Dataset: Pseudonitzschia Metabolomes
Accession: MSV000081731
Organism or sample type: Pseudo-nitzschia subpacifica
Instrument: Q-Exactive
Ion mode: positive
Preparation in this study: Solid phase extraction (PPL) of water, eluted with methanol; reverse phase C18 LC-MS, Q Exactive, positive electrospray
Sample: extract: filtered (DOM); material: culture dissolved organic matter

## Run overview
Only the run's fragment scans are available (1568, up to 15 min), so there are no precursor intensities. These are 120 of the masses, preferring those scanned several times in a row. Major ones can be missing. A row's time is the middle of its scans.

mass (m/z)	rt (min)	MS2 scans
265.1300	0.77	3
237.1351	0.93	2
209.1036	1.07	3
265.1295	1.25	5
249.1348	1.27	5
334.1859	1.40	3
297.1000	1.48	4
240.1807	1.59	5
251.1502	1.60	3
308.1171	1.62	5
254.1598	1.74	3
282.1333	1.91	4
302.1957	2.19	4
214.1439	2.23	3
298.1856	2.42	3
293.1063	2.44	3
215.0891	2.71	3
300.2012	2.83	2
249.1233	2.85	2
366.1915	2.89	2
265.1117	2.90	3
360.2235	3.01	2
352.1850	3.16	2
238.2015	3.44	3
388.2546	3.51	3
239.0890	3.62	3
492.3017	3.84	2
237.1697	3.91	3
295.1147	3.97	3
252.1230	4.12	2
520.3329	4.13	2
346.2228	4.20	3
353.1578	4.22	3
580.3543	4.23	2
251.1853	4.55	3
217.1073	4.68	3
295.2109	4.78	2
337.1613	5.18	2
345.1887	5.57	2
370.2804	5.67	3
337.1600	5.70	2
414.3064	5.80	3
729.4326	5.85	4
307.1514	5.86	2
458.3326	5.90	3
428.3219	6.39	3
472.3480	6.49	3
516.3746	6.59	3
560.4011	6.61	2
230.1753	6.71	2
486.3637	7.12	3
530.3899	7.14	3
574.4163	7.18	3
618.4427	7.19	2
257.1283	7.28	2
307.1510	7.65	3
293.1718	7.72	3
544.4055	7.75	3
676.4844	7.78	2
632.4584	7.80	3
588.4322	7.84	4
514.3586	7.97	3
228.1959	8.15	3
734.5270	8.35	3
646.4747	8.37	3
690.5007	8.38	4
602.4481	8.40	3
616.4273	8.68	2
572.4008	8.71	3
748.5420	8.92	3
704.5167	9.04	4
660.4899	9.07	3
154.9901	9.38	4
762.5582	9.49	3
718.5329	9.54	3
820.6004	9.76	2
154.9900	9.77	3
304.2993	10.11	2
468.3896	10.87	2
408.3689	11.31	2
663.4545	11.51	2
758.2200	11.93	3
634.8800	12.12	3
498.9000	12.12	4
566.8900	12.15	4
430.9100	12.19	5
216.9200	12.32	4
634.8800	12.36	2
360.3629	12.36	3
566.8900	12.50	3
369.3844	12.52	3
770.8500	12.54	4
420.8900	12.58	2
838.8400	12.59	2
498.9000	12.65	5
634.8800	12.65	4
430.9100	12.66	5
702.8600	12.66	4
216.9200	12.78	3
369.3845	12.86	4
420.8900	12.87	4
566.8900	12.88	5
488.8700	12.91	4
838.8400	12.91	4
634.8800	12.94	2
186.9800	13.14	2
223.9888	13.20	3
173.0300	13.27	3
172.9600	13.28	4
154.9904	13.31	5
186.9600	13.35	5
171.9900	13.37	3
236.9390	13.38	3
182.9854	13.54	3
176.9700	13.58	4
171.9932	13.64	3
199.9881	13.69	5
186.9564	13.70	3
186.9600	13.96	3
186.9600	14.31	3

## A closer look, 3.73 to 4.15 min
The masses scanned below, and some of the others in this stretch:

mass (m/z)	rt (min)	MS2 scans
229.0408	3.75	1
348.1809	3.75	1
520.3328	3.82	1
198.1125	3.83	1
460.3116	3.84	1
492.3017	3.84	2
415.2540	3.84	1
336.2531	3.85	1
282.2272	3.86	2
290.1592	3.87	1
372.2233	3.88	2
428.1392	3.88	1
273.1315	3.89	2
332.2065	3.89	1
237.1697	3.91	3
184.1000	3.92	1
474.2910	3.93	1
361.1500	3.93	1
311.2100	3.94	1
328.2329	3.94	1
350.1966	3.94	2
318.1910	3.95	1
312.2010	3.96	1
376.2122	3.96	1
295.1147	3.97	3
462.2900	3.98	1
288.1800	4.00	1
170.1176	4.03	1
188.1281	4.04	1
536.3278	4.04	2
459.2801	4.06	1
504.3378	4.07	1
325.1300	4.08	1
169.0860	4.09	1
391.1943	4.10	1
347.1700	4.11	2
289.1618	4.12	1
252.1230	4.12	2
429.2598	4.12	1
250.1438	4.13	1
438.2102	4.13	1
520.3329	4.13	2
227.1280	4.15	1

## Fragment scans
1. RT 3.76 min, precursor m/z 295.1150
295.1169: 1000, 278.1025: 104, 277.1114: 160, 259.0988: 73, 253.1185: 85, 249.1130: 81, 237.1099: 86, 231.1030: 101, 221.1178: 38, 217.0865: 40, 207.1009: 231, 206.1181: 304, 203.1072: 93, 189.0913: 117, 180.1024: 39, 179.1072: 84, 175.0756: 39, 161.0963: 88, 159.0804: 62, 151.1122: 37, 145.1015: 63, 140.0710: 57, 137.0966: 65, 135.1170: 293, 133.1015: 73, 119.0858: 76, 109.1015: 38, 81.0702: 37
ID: C13H20NaO6+; most likely C13H20O6 as [M+Na]+. No structure assigned. This scan alone may not settle the call.
Peak assignments:
- m/z 81.0702 C6H9+
- m/z 109.1015 C8H13+
- m/z 119.0858 C9H11+
- m/z 133.1015 C10H13+
- m/z 135.1170 C10H15+
- m/z 137.0966 C9H13O+
- m/z 145.1015 C11H13+
- m/z 151.1122 C10H15O+
- m/z 159.0804 C11H11O+
- m/z 161.0963 C11H13O+
- m/z 175.0756 C11H11O2+
- m/z 179.1072 C11H15O2+
- m/z 189.0913 C12H13O2+
- m/z 203.1072 C13H15O2+
- m/z 207.1009 C12H15O3+
- m/z 217.0865 C13H13O3+
- m/z 221.1178 C13H17O3+
- m/z 237.1099 C11H18NaO4+ (C2H2O2 lost)
- m/z 295.1169 C13H20NaO6+ (precursor)

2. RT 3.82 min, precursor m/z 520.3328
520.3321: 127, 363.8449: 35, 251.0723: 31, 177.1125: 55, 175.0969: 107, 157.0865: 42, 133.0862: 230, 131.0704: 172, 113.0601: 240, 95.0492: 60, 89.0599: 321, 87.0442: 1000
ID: Likely undecaethylene glycol, OCCOCCOCCOCCOCCOCCOCCOCCOCCOCCOCCO (C22H46O12, [M+NH4]+). Class: Organooxygen compounds.
Possible structures for C22H46O12 [M+NH4]+ (probability):
- 0.71 undecaethylene glycol, OCCOCCOCCOCCOCCOCCOCCOCCOCCOCCOCCO
- 0.29 other
Peak assignments:
- m/z 87.0442 C4H7O2+
- m/z 89.0599 C4H9O2+
- m/z 95.0492 C6H7O+
- m/z 113.0601 C6H9O2+
- m/z 131.0704 C6H11O3+
- m/z 133.0862 C6H13O3+
- m/z 157.0865 C8H13O3+
- m/z 175.0969 C8H15O4+
- m/z 177.1125 C8H17O4+
- m/z 520.3321 C22H50NO12+ (precursor)

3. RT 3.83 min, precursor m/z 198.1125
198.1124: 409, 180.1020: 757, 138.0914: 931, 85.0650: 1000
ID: The ion is C10H16NO3+.
Peak assignments:
- m/z 85.0650 C5H9O+
- m/z 138.0914 C8H12NO+ (C2H4O2 lost)
- m/z 180.1020 C10H14NO2+ (H2O lost)
- m/z 198.1124 C10H16NO3+ (precursor)

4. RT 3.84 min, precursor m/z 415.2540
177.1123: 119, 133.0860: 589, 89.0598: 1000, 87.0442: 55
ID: The ion is C18H39O10+. Class: Organooxygen compounds.
Peak assignments:
- m/z 87.0442 C4H7O2+
- m/z 89.0598 C4H9O2+
- m/z 133.0860 C6H13O3+
- m/z 177.1123 C8H17O4+

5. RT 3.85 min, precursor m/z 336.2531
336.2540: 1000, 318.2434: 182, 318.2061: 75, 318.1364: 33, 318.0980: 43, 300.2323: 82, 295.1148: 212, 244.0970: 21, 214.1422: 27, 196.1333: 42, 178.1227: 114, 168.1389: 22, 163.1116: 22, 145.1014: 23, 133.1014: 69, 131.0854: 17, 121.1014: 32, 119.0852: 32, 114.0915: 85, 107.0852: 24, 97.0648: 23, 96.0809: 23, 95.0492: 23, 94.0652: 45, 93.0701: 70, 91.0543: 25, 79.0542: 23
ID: The ion is C20H34NO3+.
Peak assignments:
- m/z 79.0542 C6H7+
- m/z 91.0543 C7H7+
- m/z 93.0701 C7H9+
- m/z 94.0652 C6H8N+
- m/z 95.0492 C6H7O+
- m/z 96.0809 C6H10N+
- m/z 97.0648 C6H9O+
- m/z 107.0852 C8H11+
- m/z 114.0915 C6H12NO+
- m/z 119.0852 C9H11+
- m/z 121.1014 C9H13+
- m/z 131.0854 C10H11+
- m/z 133.1014 C10H13+
- m/z 145.1014 C11H13+
- m/z 163.1116 C11H15O+
- m/z 168.1389 C10H18NO+
- m/z 178.1227 C11H16NO+
- m/z 196.1333 C11H18NO2+
- m/z 300.2323 C20H30NO+ (2 H2O lost)
- m/z 318.2434 C20H32NO2+ (H2O lost)
- m/z 336.2540 C20H34NO3+ (precursor)

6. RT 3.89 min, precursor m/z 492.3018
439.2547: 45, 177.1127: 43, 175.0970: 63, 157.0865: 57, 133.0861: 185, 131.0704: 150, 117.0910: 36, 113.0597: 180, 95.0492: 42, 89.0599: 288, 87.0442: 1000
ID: Tentatively OCCOCCOCCOCCOCCOOCCOCCOCCOCCOCCO or a related isomer (C20H42O12, [M+NH4]+). Class: Organooxygen compounds.
Possible structures for C20H42O12 [M+NH4]+ (probability):
- 0.20 OCCOCCOCCOCCOCCOOCCOCCOCCOCCOCCO
- 0.80 other
Peak assignments:
- m/z 87.0442 C4H7O2+
- m/z 89.0599 C4H9O2+
- m/z 95.0492 C6H7O+
- m/z 113.0597 C6H9O2+
- m/z 131.0704 C6H11O3+
- m/z 133.0861 C6H13O3+
- m/z 157.0865 C8H13O3+
- m/z 175.0970 C8H15O4+
- m/z 177.1127 C8H17O4+
- m/z 439.2547 C20H39O10+ (2 H2O + NH3 lost)

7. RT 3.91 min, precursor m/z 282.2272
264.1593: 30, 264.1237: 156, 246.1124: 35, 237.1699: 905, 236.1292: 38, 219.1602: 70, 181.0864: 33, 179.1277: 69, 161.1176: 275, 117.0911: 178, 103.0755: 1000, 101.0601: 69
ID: C13H32NO5+; most likely C13H28O5 as [M+NH4]+. No structure assigned.
Peak assignments:
- m/z 101.0601 C5H9O2+
- m/z 103.0755 C5H11O2+
- m/z 117.0911 C6H13O2+
- m/z 179.1277 C8H19O4+
- m/z 219.1602 C11H23O4+
- m/z 237.1699 C11H25O5+ (C2H7N lost)

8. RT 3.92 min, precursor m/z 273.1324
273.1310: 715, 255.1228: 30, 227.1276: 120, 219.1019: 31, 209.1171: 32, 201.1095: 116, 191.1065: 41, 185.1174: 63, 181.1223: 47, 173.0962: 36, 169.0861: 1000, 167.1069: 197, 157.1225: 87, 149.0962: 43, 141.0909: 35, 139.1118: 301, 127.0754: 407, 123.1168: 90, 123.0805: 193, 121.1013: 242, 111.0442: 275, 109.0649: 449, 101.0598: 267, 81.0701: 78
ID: Neutral losses: CH2O2 to 227.1276, C6H10O4 to 127.0754. Candidate ion formulas, none certain: C13H21O6+, score 0.89. Top candidate: [M+H]+ of C13H20O6. If C13H21O6+: assigned ions: 227.1276 C12H19O4+, 191.1065 C12H15O2+, 185.1174 C10H17O3+, 181.1223 C11H17O2+, 169.0861 C9H13O3+, 167.1069 C10H15O2+, 157.1225 C9H17O2+, 149.0962 C10H13O+, 139.1118 C9H15O+, 127.0754 C7H11O2+, 123.1168 C9H15+, 123.0805 C8H11O+, 121.1013 C9H13+, 111.0442 C6H7O2+, 109.0649 C7H9O+, 101.0598 C5H9O2+, 81.0701 C6H9+.

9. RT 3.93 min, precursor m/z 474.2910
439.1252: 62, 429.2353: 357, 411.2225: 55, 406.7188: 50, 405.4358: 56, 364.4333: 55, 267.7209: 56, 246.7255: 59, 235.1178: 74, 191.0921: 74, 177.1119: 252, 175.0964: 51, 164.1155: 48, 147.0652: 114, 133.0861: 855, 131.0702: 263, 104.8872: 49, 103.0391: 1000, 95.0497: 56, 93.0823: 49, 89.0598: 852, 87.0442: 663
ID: C20H44NO11+; most likely C20H40O11 as [M+NH4]+. No structure assigned.
Possible structures for C20H40O11 [M+NH4]+ (probability):
- 0.19 CCOC(=O)COCCOCCOCCOCCOCCOCCOCCOCCO (in silico)
- 0.81 other
Peak assignments:
- m/z 87.0442 C4H7O2+
- m/z 89.0598 C4H9O2+
- m/z 95.0497 C6H7O+
- m/z 103.0391 C4H7O3+
- m/z 131.0702 C6H11O3+
- m/z 133.0861 C6H13O3+
- m/z 147.0652 C6H11O4+
- m/z 175.0964 C8H15O4+
- m/z 177.1119 C8H17O4+
- m/z 191.0921 C8H15O5+
- m/z 235.1178 C10H19O6+
- m/z 411.2225 C18H35O10+

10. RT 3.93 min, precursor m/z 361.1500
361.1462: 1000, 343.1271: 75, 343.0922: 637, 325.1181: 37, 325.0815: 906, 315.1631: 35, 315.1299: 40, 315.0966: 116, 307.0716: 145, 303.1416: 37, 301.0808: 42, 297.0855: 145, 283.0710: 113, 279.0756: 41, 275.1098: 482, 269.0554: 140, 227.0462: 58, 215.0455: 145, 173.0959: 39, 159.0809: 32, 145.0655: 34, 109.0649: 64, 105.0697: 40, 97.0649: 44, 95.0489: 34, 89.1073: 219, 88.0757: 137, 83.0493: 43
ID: Fragments with one fitting formula: 109.0649 C7H9O+, 89.1073 C4H13N2+, 88.0757 C4H10NO+.

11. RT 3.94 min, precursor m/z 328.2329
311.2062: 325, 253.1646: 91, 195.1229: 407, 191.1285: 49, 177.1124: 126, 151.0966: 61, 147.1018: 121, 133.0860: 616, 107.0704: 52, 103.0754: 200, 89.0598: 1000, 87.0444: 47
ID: C14H34NO7+; most likely C14H30O7 as [M+NH4]+. No structure assigned. Class: Organooxygen compounds.
Possible structures for C14H30O7 [M+NH4]+ (probability):
- 0.10 OCCCOCCOCCOCCOCCOCCCO
- 0.05 OCCCOCCCOCCOCCOCCOCCO (in silico)
- 0.04 CC(O)COC(C)COCCOCCOCCOCCO (in silico)
- 0.81 other
Peak assignments:
- m/z 87.0444 C4H7O2+
- m/z 89.0598 C4H9O2+
- m/z 103.0754 C5H11O2+
- m/z 107.0704 C4H11O3+
- m/z 133.0860 C6H13O3+
- m/z 147.1018 C7H15O3+
- m/z 151.0966 C6H15O4+
- m/z 177.1124 C8H17O4+
- m/z 195.1229 C8H19O5+
- m/z 253.1646 C11H25O6+ (C3H9NO lost)
- m/z 311.2062 C14H31O7+ (NH3 lost)

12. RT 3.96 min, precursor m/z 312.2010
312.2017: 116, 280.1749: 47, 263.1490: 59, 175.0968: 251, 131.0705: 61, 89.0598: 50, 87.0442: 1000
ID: C13H30NO7+; most likely C13H26O7 as [M+NH4]+. No structure assigned. Class: Organooxygen compounds.
Possible structures for C13H26O7 [M+NH4]+ (probability):
- 0.18 COCCOCCOCCOCCOCCOC(C)=O
- 0.07 2-methoxy-1,4,7,10,13,16-hexaoxacyclooctadecane, COC1COCCOCCOCCOCCOCCO1
- 0.03 COCCOCCOCCOCCOCCOCC=O
- 0.72 other
Peak assignments:
- m/z 87.0442 C4H7O2+
- m/z 89.0598 C4H9O2+
- m/z 131.0705 C6H11O3+
- m/z 263.1490 C12H23O6+
- m/z 280.1749 C12H26NO6+ (CH4O lost)
- m/z 312.2017 C13H30NO7+ (precursor)

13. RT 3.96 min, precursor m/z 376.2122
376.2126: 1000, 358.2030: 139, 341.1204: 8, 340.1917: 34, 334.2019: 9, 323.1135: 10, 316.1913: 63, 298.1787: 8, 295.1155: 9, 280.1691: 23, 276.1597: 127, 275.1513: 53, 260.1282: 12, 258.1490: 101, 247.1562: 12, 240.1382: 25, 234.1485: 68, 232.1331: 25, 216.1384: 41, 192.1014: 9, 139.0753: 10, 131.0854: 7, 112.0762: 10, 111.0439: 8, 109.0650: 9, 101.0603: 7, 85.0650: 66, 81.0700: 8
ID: The ion is C21H30NO5+.
Peak assignments:
- m/z 81.0700 C6H9+
- m/z 85.0650 C5H9O+
- m/z 101.0603 C5H9O2+
- m/z 109.0650 C7H9O+
- m/z 111.0439 C6H7O2+
- m/z 112.0762 C6H10NO+
- m/z 131.0854 C10H11+
- m/z 139.0753 C8H11O2+
- m/z 192.1014 C11H14NO2+
- m/z 216.1384 C14H18NO+
- m/z 232.1331 C14H18NO2+
- m/z 234.1485 C14H20NO2+
- m/z 240.1382 C16H18NO+
- m/z 258.1490 C16H20NO2+
- m/z 260.1282 C15H18NO3+
- m/z 275.1513 C16H21NO3+•
- m/z 276.1597 C16H22NO3+
- m/z 280.1691 C19H22NO+
- m/z 316.1913 C19H26NO3+ (C2H4O2 lost)
- m/z 334.2019 C19H28NO4+ (C2H2O lost)
- m/z 340.1917 C21H26NO3+ (2 H2O lost)
- m/z 358.2030 C21H28NO4+ (H2O lost)
- m/z 376.2126 C21H30NO5+ (precursor)

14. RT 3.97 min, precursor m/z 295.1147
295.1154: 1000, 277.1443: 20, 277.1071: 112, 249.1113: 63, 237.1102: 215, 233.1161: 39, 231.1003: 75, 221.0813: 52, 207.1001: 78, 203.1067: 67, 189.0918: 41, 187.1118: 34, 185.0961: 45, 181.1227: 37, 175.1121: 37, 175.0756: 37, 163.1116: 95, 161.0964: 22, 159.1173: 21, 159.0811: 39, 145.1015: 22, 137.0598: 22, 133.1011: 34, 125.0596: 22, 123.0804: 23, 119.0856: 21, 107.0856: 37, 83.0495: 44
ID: Ion formula probably C13H20NaO6+. Another ion of the same compound would help confirm this.
Peak assignments:
- m/z 83.0495 C5H7O+
- m/z 107.0856 C8H11+
- m/z 119.0856 C9H11+
- m/z 123.0804 C8H11O+
- m/z 125.0596 C7H9O2+
- m/z 133.1011 C10H13+
- m/z 137.0598 C8H9O2+
- m/z 145.1015 C11H13+
- m/z 159.0811 C11H11O+
- m/z 159.1173 C12H15+
- m/z 161.0964 C11H13O+
- m/z 163.1116 C11H15O+
- m/z 175.0756 C11H11O2+
- m/z 175.1121 C12H15O+
- m/z 181.1227 C11H17O2+
- m/z 189.0918 C12H13O2+
- m/z 203.1067 C13H15O2+
- m/z 207.1001 C10H16NaO3+ (C3H4O3 lost)
- m/z 221.0813 C12H13O4+
- m/z 231.1003 C12H16NaO3+ (CH2O2 + H2O lost)
- m/z 237.1102 C11H18NaO4+ (C2H2O2 lost)
- m/z 295.1154 C13H20NaO6+ (precursor)

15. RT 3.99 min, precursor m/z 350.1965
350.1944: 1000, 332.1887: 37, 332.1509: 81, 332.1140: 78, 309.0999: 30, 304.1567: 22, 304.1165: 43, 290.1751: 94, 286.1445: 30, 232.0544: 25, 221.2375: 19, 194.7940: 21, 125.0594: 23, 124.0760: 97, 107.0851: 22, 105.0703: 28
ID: Neutral losses: C2H4O2 to 290.1751. Fragments with one fitting formula: 125.0594 C7H9O2+, 124.0760 C7H10NO+, 107.0851 C8H11+, 105.0703 C8H9+.

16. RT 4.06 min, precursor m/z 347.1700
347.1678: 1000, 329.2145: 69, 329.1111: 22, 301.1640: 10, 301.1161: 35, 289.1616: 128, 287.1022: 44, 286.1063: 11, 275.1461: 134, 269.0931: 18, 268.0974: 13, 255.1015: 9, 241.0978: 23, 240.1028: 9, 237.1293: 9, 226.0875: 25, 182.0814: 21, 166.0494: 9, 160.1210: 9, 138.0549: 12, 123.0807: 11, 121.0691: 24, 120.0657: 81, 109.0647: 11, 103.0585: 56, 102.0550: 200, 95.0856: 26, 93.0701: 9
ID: Fragments with one fitting formula: 138.0549 C7H8NO2+, 123.0807 C8H11O+, 120.0657 C4H10NO3+, 109.0647 C7H9O+, 102.0550 C4H8NO2+, 95.0856 C7H11+.

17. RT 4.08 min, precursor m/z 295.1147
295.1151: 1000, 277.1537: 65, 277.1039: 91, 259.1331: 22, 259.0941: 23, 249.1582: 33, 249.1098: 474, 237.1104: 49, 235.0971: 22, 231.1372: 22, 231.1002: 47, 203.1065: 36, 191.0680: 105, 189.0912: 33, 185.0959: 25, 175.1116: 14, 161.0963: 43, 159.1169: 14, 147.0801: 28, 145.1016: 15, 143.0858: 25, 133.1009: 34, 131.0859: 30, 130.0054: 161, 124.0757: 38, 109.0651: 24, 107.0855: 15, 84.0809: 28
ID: Ion formula probably C13H20NaO6+. Another ion of the same compound would help confirm this.
Peak assignments:
- m/z 109.0651 C7H9O+
- m/z 131.0859 C10H11+
- m/z 133.1009 C10H13+
- m/z 143.0858 C11H11+
- m/z 147.0801 C10H11O+
- m/z 161.0963 C11H13O+
- m/z 189.0912 C12H13O2+
- m/z 191.0680 C9H12NaO3+
- m/z 203.1065 C13H15O2+
- m/z 231.1002 C12H16NaO3+ (CH2O2 + H2O lost)
- m/z 235.0971 C13H15O4+
- m/z 237.1104 C11H18NaO4+ (C2H2O2 lost)
- m/z 249.1098 C12H18NaO4+ (CH2O2 lost)
- m/z 295.1151 C13H20NaO6+ (precursor)

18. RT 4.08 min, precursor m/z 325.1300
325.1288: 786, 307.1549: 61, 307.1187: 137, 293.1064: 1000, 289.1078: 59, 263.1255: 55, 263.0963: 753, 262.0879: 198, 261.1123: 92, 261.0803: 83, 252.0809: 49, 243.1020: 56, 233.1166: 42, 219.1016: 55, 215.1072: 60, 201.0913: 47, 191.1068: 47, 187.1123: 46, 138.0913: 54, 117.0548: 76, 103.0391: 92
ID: Neutral losses: H2O to 307.1187. Fragments with one fitting formula: 138.0913 C8H12NO+, 117.0548 C5H9O3+, 103.0391 C4H7O3+.

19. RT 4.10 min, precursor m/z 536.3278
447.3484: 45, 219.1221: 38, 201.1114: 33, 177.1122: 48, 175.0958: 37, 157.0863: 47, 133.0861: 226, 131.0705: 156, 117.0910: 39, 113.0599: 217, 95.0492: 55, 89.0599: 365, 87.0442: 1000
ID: C22H50NO13+; most likely C22H46O13 as [M+NH4]+. No structure assigned. Class: Organooxygen compounds.
Peak assignments:
- m/z 87.0442 C4H7O2+
- m/z 89.0599 C4H9O2+
- m/z 95.0492 C6H7O+
- m/z 113.0599 C6H9O2+
- m/z 131.0705 C6H11O3+
- m/z 133.0861 C6H13O3+
- m/z 157.0863 C8H13O3+
- m/z 177.1122 C8H17O4+

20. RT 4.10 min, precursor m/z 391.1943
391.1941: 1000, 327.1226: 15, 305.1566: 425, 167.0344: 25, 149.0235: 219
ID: Ion formula probably C16H32NaO9+.
Possible structures for C16H32O9 [M+Na]+ (probability):
- 0.13 O=C(O)CCCOCCOCCOCCOCCOCCOCCO (in silico)
- 0.87 other
Peak assignments:
- m/z 149.0235 C8H5O3+
- m/z 167.0344 C8H7O4+
- m/z 305.1566 C12H26NaO7+ (C4H6O2 lost)
- m/z 391.1941 C16H32NaO9+ (precursor)

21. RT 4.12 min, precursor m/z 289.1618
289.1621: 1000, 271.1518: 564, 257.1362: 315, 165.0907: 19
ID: Ion formula probably C12H26NaO6+. Another ion of the same compound would help confirm this.
Peak assignments:
- m/z 257.1362 C11H22NaO5+ (CH4O lost)
- m/z 271.1518 C12H24NaO5+ (H2O lost)
- m/z 289.1621 C12H26NaO6+ (precursor)

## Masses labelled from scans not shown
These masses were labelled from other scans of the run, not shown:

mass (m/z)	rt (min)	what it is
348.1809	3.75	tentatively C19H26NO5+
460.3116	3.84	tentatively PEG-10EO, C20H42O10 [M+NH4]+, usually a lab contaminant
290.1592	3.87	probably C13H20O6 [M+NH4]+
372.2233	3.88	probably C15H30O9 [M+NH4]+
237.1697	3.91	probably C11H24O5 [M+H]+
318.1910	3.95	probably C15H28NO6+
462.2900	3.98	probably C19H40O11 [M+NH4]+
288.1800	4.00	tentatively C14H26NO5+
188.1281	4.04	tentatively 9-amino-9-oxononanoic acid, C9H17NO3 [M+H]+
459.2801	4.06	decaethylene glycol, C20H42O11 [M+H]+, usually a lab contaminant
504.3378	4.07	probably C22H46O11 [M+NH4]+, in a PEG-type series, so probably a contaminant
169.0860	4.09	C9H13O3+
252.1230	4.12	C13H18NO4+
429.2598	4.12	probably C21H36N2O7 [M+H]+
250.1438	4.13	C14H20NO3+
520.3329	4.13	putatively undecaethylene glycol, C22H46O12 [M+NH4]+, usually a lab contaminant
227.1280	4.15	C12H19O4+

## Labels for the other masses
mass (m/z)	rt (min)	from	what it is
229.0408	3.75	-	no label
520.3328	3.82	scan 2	likely undecaethylene glycol, C22H46O12 [M+NH4]+, usually a lab contaminant
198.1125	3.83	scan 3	C10H16NO3+
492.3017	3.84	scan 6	tentatively OCCOCCOCCOCCOCCOOCCOCCOCCOCCOCCO or an isomer, C20H42O12 [M+NH4]+, usually a lab contaminant
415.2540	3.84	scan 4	C18H39O10+, in a PEG-type series, so probably a contaminant
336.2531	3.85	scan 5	C20H34NO3+
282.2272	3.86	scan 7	probably C13H28O5 [M+NH4]+
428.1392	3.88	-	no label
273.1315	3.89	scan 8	no label
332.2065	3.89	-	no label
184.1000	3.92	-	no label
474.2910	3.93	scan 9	probably C20H40O11 [M+NH4]+, in a PEG-type series, so probably a contaminant
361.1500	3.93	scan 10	no label
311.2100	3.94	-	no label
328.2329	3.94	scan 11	probably C14H30O7 [M+NH4]+
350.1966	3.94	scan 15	no label
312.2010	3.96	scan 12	probably C13H26O7 [M+NH4]+
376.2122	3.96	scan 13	C21H30NO5+
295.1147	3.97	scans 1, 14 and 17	probably C13H20O6 [M+Na]+
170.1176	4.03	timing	probably [M+H-H2O]+ of the molecule that gives 188.1281 (tentatively 9-amino-9-oxononanoic acid)
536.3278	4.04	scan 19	probably C22H46O13 [M+NH4]+, in a PEG-type series, so probably a contaminant
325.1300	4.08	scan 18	no label
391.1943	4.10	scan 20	tentatively C16H32NaO9+
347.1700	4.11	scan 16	no label
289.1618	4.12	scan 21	tentatively C12H26NaO6+
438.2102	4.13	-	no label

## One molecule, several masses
- At 4.04 min, 2 masses probably come from one molecule, tentatively 9-amino-9-oxononanoic acid (C9H17NO3): 188.1281 [M+H]+ and 170.1176 [M+H-H2O]+.